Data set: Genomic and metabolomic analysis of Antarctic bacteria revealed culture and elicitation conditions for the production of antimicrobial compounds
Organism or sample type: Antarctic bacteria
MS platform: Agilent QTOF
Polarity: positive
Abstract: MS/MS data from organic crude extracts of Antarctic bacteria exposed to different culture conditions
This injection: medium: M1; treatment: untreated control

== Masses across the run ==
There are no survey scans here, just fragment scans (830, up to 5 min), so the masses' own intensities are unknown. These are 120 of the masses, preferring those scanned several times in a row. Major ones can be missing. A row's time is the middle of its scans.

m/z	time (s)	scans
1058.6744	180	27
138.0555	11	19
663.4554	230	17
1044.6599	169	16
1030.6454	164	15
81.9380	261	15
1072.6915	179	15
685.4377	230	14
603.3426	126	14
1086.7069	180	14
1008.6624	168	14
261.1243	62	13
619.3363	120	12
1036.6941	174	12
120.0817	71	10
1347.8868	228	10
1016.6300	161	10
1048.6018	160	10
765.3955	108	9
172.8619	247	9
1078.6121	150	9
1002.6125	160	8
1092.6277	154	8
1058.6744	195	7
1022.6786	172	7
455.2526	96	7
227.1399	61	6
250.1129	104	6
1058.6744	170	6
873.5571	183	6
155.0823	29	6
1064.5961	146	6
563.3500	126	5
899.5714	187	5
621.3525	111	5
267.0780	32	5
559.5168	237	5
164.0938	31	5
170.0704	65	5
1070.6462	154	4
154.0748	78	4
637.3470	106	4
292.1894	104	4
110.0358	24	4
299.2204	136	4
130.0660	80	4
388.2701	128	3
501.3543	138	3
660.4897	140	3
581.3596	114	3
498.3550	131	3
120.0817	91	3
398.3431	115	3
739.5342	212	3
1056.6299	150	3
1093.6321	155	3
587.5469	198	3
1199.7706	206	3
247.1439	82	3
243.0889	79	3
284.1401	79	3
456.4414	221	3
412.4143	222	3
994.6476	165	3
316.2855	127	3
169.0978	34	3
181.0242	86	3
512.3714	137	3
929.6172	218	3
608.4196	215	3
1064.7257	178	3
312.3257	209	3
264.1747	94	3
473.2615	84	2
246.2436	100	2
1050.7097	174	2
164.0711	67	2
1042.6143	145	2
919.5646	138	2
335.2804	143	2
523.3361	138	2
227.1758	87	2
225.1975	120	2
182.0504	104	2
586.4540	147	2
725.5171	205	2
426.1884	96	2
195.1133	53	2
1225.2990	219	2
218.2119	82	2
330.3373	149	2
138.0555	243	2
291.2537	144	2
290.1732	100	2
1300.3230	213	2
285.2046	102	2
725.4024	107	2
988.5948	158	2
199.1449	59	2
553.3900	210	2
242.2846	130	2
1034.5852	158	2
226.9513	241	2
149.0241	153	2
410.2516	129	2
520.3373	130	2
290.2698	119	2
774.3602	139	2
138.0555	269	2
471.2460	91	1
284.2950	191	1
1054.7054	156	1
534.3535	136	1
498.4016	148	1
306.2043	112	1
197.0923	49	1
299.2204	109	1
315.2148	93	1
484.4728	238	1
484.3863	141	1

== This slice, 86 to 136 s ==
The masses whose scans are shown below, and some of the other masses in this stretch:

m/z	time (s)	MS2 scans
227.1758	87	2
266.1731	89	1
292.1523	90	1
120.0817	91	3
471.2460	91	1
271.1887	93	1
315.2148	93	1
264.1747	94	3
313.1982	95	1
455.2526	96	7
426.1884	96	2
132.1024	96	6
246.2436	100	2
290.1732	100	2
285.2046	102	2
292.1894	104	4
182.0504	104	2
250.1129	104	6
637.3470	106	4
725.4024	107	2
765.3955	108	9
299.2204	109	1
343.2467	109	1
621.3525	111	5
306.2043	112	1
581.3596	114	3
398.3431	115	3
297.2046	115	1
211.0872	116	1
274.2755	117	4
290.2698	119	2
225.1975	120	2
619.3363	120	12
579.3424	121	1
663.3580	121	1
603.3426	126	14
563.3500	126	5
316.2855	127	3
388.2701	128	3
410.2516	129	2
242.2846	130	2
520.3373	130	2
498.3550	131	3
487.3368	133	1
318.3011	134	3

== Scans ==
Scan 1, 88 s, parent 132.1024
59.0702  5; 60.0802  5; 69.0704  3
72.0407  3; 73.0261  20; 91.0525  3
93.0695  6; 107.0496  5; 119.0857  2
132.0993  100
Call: Low-mass fragments fit 69.0704 C5H9+, 60.0802 C3H10N+.

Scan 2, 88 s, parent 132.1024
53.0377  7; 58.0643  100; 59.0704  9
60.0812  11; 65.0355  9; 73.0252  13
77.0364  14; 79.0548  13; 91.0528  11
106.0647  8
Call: C6H14NO2+; most likely C6H13NO2 as [M+H]+. No structure assigned. A better scan would help confirm this. Estimated probability 0.85.
Peak formulas, by exact mass:
  79.0548: C6H7+ loss of 2 H2O + NH3
  60.0812: C3H10N+ loss of C3H4O2
  58.0643: C3H8N+ loss of C3H6O2
  53.0377: C4H5+

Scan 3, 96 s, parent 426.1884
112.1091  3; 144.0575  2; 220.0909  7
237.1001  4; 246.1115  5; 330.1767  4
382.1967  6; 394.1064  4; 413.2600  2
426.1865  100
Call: Neutral losses: CO2 to 382.1967.

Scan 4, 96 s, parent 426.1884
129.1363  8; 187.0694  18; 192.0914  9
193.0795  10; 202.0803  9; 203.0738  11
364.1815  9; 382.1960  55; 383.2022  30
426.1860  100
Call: Neutral losses: CO2 to 382.1960.

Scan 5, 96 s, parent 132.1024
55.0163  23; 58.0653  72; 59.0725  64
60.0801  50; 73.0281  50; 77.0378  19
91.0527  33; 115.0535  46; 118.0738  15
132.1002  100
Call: C6H14NO2+; most likely C6H13NO2 as [M+H]+. No structure assigned. Estimated probability 0.82.
Peak formulas, by exact mass:
  132.1002: C6H14NO2+ (precursor)
  73.0281: C3H5O2+ loss of C3H9N
  60.0801: C3H10N+ loss of C3H4O2
  58.0653: C3H8N+ loss of C3H6O2
  55.0163: C3H3O+
Ranked candidates for C6H13NO2 [M+H]+:
  Beta-alanine betaine, C[N+](C)(C)CCC(=O)[O-] (0.51)
  other (0.49)

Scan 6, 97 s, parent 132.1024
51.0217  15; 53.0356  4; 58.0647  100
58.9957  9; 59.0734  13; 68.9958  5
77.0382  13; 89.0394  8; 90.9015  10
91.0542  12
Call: Ion formula C6H14NO2+; adduct and structure open. A better scan would help confirm this. Estimated probability 0.98.
Peak formulas, by exact mass:
  58.0647: C3H8N+ loss of C3H6O2
  51.0217: C4H3+

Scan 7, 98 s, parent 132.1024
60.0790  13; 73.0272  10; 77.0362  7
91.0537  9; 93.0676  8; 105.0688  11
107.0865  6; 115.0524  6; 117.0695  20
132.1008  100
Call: Ion formula C6H14NO2+; adduct and structure open. A better scan would help confirm this.

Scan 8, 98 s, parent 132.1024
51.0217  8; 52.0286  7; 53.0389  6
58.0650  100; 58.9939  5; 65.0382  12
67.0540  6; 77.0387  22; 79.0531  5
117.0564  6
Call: C6H14NO2+; most likely C6H13NO2 as [M+H]+. No structure assigned. Estimated probability 0.70.
Peak formulas, by exact mass:
  79.0531: C6H7+ loss of 2 H2O + NH3
  67.0540: C5H7+
  65.0382: C5H5+
  58.0650: C3H8N+ loss of C3H6O2
  53.0389: C4H5+
  51.0217: C4H3+
Ranked candidates:
  Alanine betaine, CC(C(=O)[O-])[N+](C)(C)C as [M+H]+ (0.28)
  (2-methoxy-2-oxoethyl)-trimethylazanium, COC(=O)C[N+](C)(C)C as [M]+ (0.07)
  Beta-alanine betaine, C[N+](C)(C)CCC(=O)[O-] as [M+H]+ (0.04)
  (3-hydroxy-2-oxopropyl)-trimethylazanium, C[N+](C)(C)CC(=O)CO as [M]+ (0.04)
  other (0.57)

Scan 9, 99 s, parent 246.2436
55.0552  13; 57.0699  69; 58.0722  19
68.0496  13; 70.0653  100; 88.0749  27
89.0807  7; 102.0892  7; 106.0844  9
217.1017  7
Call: Ion formula C14H32NO2+; adduct and structure open. Estimated probability 1.00.
Peak formulas, by exact mass:
  57.0699: C4H9+
  55.0552: C4H7+

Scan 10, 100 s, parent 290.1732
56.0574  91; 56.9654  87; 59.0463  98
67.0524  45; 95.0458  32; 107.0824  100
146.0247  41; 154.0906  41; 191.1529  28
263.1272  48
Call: Ion formula probably C15H25NNaO3+. This ion alone may not settle the call. Much of the strong signal is not assigned to this ion.

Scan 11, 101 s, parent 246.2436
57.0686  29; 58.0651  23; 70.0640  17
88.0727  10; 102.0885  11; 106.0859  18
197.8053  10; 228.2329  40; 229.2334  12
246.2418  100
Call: Ion formula C14H32NO2+; adduct and structure open. Estimated probability 1.00.
Peak formulas, by exact mass:
  246.2418: C14H32NO2+ (precursor)
  228.2329: C14H30NO+ loss of H2O
  57.0686: C4H9+

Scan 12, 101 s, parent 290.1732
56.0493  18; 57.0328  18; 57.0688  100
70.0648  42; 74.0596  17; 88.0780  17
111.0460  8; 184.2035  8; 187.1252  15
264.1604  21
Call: C15H25NNaO3+; most likely C15H25NO3 as [M+Na]+. No structure assigned. This ion alone may not settle the call. Estimated probability 0.73.
Peak formulas, by exact mass:
  74.0596: C3H8NO+
  70.0648: C4H8N+
  57.0688: C4H9+
  57.0328: C3H5O+
  56.0493: C3H6N+

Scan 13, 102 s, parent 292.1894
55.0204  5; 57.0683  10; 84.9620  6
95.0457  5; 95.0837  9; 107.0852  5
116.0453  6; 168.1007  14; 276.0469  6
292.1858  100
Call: Low-mass fragments fit 57.0683 C4H9+. Candidate ion formulas, none certain: C17H26NO3+ 0.47.

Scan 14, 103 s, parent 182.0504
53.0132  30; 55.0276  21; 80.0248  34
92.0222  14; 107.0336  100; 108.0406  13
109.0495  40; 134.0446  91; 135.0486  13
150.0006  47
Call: C6H8N5S+; most likely C6H7N5S as [M+H]+. No structure assigned. Estimated probability 0.96.
Peak formulas, by exact mass:
  134.0446: C5H4N5+ loss of CH4S
  109.0495: C4H5N4+ loss of C2H3NS
  107.0336: C4H3N4+ loss of C2H5NS
  80.0248: C3H2N3+
  55.0276: C2H3N2+
  53.0132: C2HN2+
Ranked candidates for C6H7N5S [M+H]+:
  6-Methylthioguanine, CSc1nc(N)nc2[nH]cnc12 (0.16)
  2-methylsulfanyl-7H-purin-6-amine, CSc1nc(N)c2[nH]cnc2n1 (0.12)
  other (0.72)

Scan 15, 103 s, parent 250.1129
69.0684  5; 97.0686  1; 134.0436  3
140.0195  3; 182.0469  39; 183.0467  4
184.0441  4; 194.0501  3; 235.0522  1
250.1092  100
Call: Ion formula C11H16N5S+; adduct and structure open. A better scan would help confirm this.

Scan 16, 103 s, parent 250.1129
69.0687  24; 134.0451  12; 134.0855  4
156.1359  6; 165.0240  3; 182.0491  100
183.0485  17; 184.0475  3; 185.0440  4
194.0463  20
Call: C11H16N5S+; most likely C11H15N5S as [M+H]+. No structure assigned. Estimated probability 0.88. Likely class: Imidazopyrimidines. A better scan would help confirm this.
Peak formulas, by exact mass:
  182.0491: C6H8N5S+ loss of C5H8
  134.0451: C5H4N5+
  69.0687: C5H9+
Ranked candidates for C11H15N5S [M+H]+:
  N-(3-methylbut-2-enyl)-2-methylsulfanyl-7H-purin-6-amine, CSc1nc(NCC=C(C)C)c2[nH]cnc2n1 (0.22)
  other (0.78)

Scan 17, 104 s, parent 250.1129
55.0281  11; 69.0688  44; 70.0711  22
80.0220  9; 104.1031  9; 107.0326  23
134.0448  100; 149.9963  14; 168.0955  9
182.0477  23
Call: C11H16N5S+; most likely C11H15N5S as [M+H]+. No structure assigned. Estimated probability 0.90. Likely class: Imidazopyrimidines.
Peak formulas, by exact mass:
  182.0477: C6H8N5S+ loss of C5H8
  134.0448: C5H4N5+
  69.0688: C5H9+
  55.0281: C2H3N2+
Ranked candidates for C11H15N5S [M+H]+:
  N-(3-methylbut-2-enyl)-2-methylsulfanyl-7H-purin-6-amine, CSc1nc(NCC=C(C)C)c2[nH]cnc2n1 (0.27)
  other (0.73)

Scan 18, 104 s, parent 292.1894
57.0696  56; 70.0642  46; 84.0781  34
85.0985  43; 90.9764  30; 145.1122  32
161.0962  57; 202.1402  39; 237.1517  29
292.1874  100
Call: Ion formula probably C17H26NO3+. A better scan would help confirm this.

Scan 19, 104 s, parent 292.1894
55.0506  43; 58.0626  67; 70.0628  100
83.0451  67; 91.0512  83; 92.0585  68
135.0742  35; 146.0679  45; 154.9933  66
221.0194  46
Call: Ion formula probably C17H26NO3+. A better scan would help confirm this. Much of the strong signal is not assigned to this ion.

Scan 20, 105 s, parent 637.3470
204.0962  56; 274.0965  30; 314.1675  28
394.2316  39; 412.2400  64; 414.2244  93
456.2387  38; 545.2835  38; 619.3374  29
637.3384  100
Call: Neutral losses: H2O to 619.3374.

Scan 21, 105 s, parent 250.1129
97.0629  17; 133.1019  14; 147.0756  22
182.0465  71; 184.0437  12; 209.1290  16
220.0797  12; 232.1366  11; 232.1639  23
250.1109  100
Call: Ion formula C11H16N5S+; adduct and structure open. A better scan would help confirm this.

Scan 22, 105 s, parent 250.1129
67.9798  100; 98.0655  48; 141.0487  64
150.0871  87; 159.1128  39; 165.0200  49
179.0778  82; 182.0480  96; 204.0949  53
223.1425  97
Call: Ion formula C11H16N5S+; adduct and structure open. A better scan would help confirm this. Much of the strong signal is not assigned to this ion.

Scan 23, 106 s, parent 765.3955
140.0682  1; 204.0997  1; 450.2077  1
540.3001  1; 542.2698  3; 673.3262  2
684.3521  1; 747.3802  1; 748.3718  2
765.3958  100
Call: Neutral losses: NH3 to 748.3718, H2O to 747.3802.

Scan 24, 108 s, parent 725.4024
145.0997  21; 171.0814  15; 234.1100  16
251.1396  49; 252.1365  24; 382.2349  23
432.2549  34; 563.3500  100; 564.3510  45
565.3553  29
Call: Neutral losses: C6H10O5 to 563.3500.

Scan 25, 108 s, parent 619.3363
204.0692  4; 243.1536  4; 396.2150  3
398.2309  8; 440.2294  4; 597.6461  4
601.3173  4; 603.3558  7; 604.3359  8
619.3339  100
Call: Not annotated.

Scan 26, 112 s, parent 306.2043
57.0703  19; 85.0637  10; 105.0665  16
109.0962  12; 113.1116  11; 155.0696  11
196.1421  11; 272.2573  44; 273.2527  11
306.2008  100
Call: Low-mass fragments fit 57.0703 C4H9+.

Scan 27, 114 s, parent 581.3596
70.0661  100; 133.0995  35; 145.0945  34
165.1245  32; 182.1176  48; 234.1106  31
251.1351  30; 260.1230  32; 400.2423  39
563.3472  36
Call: Ion C27H46FN8O5+; neutral C27H45FN8O5, RDBE 9; structure open.
Peak formulas, by exact mass:
  563.3472: C27H44FN8O4+ loss of H2O
  133.0995: C10H13+
  70.0661: C4H8N+

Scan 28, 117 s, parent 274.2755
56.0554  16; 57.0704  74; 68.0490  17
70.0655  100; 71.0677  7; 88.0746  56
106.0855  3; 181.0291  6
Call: Ion formula probably C16H36NO2+. Estimated probability 0.68.
Peak formulas, by exact mass:
  88.0746: C4H10NO+
  70.0655: C4H8N+
  68.0490: C4H6N+
  57.0704: C4H9+
Ranked candidates for C16H35NO2 [M+H]+:
  Lauryldiethanolamine, CCCCCCCCCCCCN(CCO)CCO (0.13)
  other (0.87)

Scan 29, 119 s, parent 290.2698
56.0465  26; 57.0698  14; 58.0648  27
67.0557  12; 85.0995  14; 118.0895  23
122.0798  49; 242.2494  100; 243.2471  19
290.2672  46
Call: C16H36NO3+; most likely C16H35NO3 as [M+H]+. No structure assigned. Estimated probability 0.86. Likely class: Organonitrogen compounds.
Peak formulas, by exact mass:
  290.2672: C16H36NO3+ (precursor)
  242.2494: C15H32NO+ loss of CH4O2
  122.0798: C4H12NO3+
  85.0995: C6H13+
  58.0648: C3H8N+
  57.0698: C4H9+
Ranked candidates for C16H35NO3 [M+H]+:
  N,N-bis(2-hydroxyethyl)dodecan-1-amine oxide, CCCCCCCCCCCC[N+]([O-])(CCO)CCO (0.49)
  other (0.51)

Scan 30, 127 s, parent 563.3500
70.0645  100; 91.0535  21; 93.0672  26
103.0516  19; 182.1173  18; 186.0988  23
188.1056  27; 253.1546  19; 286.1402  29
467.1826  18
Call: Low-mass fragments fit 70.0645 C4H8N+.

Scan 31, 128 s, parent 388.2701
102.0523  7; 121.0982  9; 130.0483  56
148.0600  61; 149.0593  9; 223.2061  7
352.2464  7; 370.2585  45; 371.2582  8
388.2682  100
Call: C20H38NO6+; most likely C20H37NO6 as [M+H]+. No structure assigned. Estimated probability 0.94. Likely class: Carboxylic acids and derivatives.
Peak formulas, by exact mass:
  388.2682: C20H38NO6+ (precursor)
  370.2585: C20H36NO5+ loss of H2O
  352.2464: C20H34NO4+ loss of 2 H2O
  223.2061: C15H27O+
  149.0593: C9H9O2+
  148.0600: C5H10NO4+
  130.0483: C5H8NO3+

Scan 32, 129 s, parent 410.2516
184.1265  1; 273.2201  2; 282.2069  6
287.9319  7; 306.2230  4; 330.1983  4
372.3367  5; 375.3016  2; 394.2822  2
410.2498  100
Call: Appears at about the same time as scan 31, and the two masses fit one molecule, C20H37NO6, as [M+H]+ there and [M+Na]+ here. The ion is then C20H37NNaO6+.

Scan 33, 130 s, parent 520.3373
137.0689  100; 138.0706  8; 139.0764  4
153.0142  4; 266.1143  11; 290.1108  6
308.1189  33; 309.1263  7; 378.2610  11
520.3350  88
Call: C26H47N3NaO6+; most likely C26H47N3O6 as [M+Na]+. No structure assigned. This ion alone may not settle the call. Estimated probability 0.76.
Peak formulas, by exact mass:
  520.3350: C26H47N3NaO6+ (precursor)
  308.1189: C12H19N3NaO5+
  290.1108: C12H17N3NaO4+

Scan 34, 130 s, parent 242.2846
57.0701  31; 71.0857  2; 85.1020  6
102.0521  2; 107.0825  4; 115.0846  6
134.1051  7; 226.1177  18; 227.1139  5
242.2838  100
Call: Ion formula C16H36N+; adduct and structure open.

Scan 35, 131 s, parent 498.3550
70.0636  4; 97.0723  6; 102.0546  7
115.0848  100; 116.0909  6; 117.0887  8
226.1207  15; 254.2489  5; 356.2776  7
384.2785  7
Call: Appears at about the same time as scan 33, and together they fit one molecule, C26H47N3O6, as [M+Na]+ there and [M+H]+ here. That would make the ion C26H48N3O6+.
Peak formulas, by exact mass:
  356.2776: C20H38NO4+
  254.2489: C16H32NO+
  226.1207: C15H16NO+
  115.0848: C5H11N2O+
  102.0546: C4H8NO2+
  70.0636: C4H8N+

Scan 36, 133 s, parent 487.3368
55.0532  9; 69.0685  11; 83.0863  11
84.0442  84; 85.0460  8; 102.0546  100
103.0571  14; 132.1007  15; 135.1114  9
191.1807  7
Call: Ion formula probably C25H47N2O7+. Estimated probability 0.53. Likely class: Carboxylic acids and derivatives.
Peak formulas, by exact mass:
  191.1807: C14H23+
  135.1114: C5H15N2O2+
  132.1007: C6H14NO2+
  102.0546: C4H8NO2+
  84.0442: C4H6NO+
  83.0863: C6H11+
  69.0685: C5H9+
  55.0532: C4H7+

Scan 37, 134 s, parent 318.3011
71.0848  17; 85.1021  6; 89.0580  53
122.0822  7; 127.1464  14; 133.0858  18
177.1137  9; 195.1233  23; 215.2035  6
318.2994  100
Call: Ion formula C18H40NO3+; adduct and structure open. Estimated probability 0.95.
Peak formulas, by exact mass:
  318.2994: C18H40NO3+ (precursor)
  127.1464: C9H19+
  122.0822: C4H12NO3+
  85.1021: C6H13+
  71.0848: C5H11+

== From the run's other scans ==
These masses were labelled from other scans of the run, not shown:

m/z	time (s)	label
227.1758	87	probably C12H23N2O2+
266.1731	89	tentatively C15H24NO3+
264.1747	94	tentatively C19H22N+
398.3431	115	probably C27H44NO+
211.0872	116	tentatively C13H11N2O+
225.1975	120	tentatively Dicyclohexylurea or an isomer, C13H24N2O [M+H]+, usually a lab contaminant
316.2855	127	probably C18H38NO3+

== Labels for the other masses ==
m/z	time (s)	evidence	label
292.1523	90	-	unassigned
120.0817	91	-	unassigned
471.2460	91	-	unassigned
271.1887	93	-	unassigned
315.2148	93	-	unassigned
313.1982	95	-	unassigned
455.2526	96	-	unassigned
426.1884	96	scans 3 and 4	unassigned
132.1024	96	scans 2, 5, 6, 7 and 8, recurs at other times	probably C6H13NO2 [M+H]+ (perhaps background, or a peak's tail)
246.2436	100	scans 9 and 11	C14H32NO2+
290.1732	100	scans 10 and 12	probably C15H25NO3 [M+Na]+
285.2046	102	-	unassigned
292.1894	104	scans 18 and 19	tentatively C17H26NO3+
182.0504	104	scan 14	probably C6H7N5S [M+H]+
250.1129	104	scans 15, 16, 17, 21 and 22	probably C11H15N5S [M+H]+
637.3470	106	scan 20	unassigned
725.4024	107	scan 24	unassigned
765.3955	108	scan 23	unassigned
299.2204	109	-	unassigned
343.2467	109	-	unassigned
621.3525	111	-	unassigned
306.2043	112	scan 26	unassigned
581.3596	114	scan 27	C27H46FN8O5+
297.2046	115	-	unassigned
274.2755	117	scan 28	tentatively C16H36NO2+
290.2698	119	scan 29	probably C16H35NO3 [M+H]+
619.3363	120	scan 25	unassigned
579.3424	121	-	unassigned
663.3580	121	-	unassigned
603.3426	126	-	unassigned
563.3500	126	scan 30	unassigned
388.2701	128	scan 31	probably C20H37NO6 [M+H]+
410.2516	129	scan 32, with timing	probably [M+Na]+ of the molecule that gives 388.2701 (C20H37NO6)
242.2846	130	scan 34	probably C16H36N+
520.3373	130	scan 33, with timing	probably [M+Na]+ of the molecule that gives 498.3550 (C26H47N3O6)
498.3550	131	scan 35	probably C26H47N3O6 [M+H]+
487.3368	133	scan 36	tentatively C25H47N2O7+
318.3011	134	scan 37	C18H40NO3+

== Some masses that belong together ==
- At 128 s, 2 masses probably come from one molecule, C20H37NO6: 388.2701 [M+H]+ and 410.2516 [M+Na]+.
- At 131 s, 2 masses probably come from one molecule, C26H47N3O6: 498.3550 [M+H]+ and 520.3373 [M+Na]+.